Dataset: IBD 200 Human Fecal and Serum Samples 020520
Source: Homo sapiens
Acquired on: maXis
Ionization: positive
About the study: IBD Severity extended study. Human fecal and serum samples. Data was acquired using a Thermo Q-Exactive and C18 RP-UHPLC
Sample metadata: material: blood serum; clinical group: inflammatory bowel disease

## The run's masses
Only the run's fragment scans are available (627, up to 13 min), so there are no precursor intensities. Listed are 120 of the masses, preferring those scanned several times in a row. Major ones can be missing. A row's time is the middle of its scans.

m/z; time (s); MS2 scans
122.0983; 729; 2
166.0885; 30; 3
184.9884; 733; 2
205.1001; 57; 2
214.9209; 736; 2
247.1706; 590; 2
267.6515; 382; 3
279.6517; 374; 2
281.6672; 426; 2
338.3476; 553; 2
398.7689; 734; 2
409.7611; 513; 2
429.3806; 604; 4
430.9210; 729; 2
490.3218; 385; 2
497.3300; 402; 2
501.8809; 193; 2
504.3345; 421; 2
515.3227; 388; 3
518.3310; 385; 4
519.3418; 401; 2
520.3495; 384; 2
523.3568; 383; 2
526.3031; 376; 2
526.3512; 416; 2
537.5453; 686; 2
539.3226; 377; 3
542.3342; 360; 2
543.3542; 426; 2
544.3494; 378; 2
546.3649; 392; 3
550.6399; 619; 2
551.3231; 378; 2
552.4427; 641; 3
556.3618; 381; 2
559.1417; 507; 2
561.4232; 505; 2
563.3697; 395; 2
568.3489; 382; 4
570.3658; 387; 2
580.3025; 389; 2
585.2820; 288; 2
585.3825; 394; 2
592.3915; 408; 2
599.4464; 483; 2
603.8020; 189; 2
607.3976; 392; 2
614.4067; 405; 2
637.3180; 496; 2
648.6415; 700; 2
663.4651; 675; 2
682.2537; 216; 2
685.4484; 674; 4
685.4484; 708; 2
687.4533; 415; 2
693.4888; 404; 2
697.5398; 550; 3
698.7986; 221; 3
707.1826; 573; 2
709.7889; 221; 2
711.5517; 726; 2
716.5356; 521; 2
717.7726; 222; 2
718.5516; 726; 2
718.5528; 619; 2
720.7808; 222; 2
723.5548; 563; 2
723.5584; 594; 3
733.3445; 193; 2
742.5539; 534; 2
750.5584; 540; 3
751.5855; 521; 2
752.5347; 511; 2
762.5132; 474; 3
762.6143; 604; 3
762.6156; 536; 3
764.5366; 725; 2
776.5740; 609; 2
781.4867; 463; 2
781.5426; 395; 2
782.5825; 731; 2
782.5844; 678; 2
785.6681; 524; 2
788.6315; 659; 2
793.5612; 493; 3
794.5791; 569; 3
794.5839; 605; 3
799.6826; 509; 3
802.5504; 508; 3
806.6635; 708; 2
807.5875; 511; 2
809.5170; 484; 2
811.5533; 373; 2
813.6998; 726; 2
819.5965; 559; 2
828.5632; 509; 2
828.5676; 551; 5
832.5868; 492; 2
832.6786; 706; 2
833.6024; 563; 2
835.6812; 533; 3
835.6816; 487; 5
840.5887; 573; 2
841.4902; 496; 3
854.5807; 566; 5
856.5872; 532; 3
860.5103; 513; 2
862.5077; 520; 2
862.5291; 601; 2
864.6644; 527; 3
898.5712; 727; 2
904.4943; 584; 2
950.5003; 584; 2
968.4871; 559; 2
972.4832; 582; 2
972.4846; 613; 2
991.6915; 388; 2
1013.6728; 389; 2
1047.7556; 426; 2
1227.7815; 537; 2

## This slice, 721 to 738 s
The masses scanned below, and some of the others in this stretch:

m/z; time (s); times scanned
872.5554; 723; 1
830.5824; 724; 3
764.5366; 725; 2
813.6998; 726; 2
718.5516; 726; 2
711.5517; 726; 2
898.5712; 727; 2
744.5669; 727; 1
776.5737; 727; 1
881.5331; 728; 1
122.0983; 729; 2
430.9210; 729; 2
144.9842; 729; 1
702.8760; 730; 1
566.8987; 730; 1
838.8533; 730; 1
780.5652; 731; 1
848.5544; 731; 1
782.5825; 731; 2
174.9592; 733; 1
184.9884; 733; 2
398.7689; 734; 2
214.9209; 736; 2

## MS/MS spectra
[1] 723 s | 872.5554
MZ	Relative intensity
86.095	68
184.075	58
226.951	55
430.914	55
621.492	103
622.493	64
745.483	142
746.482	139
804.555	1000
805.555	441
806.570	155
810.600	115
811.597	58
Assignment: Best ion formula, uncertain: C48H84KNO8P+.

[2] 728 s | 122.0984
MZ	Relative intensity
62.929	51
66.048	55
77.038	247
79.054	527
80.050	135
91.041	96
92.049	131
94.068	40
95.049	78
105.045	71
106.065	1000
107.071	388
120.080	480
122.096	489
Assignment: C8H12N+; most likely C8H11N as [M+H]+. No structure assigned.
Possible structures for C8H11N [M+H]+ (probability): 2,4,6-Trimethylpyridine, Cc1cc(C)nc(C)c1 0.25; 2,4-Dimethylaniline, Cc1ccc(N)c(C)c1 0.07; N,N-Dimethylaniline, CN(C)c1ccccc1 0.04; something else 0.64
Peak formulas, by exact mass: m/z 122.096 C8H12N+ (precursor); m/z 106.065 C7H8N+ (loss of CH4); m/z 92.049 C6H6N+ (loss of C2H6); m/z 80.050 C5H6N+ (loss of C3H6); m/z 79.054 C6H7+ (loss of C2H5N); m/z 77.038 C6H5+ (loss of C2H7N)

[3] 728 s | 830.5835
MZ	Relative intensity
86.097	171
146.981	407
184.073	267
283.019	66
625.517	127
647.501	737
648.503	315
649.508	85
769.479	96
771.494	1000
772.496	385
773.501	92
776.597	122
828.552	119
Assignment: Best ion formula, uncertain: C45H85NO10P+. This scan alone may not settle the call.
Peak formulas, by exact mass: m/z 625.517 C34H74O7P+; m/z 283.019 C8H12O9P+; m/z 86.097 C5H12N+

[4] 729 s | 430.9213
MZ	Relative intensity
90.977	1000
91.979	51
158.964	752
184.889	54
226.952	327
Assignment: Reads as inorganic or metal-containing ion.

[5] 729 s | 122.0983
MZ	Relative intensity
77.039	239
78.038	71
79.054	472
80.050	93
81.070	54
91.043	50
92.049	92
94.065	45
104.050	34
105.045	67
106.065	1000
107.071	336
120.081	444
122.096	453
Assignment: C8H12N+; most likely C8H11N as [M+H]+. No structure assigned.
Possible structures for C8H11N [M+H]+ (probability): 2,4,6-Trimethylpyridine, Cc1cc(C)nc(C)c1 0.25; 2,4-Dimethylaniline, Cc1ccc(N)c(C)c1 0.07; N,N-Dimethylaniline, CN(C)c1ccccc1 0.04; something else 0.64
Peak formulas, by exact mass: m/z 122.096 C8H12N+ (precursor); m/z 106.065 C7H8N+ (loss of CH4); m/z 94.065 C6H8N+ (loss of C2H4); m/z 92.049 C6H6N+ (loss of C2H6); m/z 81.070 C6H9+ (loss of C2H3N); m/z 80.050 C5H6N+ (loss of C3H6); m/z 79.054 C6H7+ (loss of C2H5N); m/z 77.039 C6H5+ (loss of C2H7N)

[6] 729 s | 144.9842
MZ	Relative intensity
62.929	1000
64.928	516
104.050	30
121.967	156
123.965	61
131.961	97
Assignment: Reads as inorganic or metal-containing ion.

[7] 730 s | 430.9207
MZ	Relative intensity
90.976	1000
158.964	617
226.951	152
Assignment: Reads as salt cluster ion (C6H6O12Na7+).

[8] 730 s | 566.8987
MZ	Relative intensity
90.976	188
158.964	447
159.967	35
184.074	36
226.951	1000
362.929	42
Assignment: Reads as inorganic or metal-containing ion.

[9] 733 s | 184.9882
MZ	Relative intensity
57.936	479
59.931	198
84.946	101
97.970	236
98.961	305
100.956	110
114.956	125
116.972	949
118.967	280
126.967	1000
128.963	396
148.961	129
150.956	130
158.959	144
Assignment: Reads as inorganic or metal-containing ion.

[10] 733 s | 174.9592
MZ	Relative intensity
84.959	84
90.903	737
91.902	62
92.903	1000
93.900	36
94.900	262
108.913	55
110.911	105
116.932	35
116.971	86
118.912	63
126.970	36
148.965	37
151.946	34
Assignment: Reads as inorganic or metal-containing ion.

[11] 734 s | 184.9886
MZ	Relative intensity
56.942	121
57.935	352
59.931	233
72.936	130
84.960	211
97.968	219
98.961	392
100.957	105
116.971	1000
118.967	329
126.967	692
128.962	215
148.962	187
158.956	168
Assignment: Reads as inorganic or metal-containing ion.

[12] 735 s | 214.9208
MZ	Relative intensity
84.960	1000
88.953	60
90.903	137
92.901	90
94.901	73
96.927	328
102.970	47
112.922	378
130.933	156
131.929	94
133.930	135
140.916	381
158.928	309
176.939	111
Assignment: Reads as inorganic or metal-containing ion.

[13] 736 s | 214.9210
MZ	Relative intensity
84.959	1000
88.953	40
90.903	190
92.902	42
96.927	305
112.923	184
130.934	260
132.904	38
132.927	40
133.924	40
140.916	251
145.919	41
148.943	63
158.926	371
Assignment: Reads as inorganic or metal-containing ion.

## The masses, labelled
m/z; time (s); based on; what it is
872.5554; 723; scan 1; tentatively C48H84KNO8P+
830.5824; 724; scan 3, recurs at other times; tentatively C45H85NO10P+ (perhaps background, or a peak's tail)
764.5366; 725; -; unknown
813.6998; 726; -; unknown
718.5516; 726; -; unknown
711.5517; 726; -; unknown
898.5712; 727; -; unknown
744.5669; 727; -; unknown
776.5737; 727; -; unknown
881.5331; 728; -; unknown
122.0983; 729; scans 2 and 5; probably C8H11N [M+H]+
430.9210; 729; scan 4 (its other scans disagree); probably an inorganic or metal-containing ion
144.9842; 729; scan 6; probably an inorganic or metal-containing ion
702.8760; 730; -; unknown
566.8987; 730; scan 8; probably an inorganic or metal-containing ion
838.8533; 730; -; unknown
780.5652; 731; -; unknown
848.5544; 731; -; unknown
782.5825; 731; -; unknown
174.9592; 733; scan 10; probably an inorganic or metal-containing ion
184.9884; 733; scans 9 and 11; probably an inorganic or metal-containing ion
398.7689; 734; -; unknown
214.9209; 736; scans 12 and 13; probably an inorganic or metal-containing ion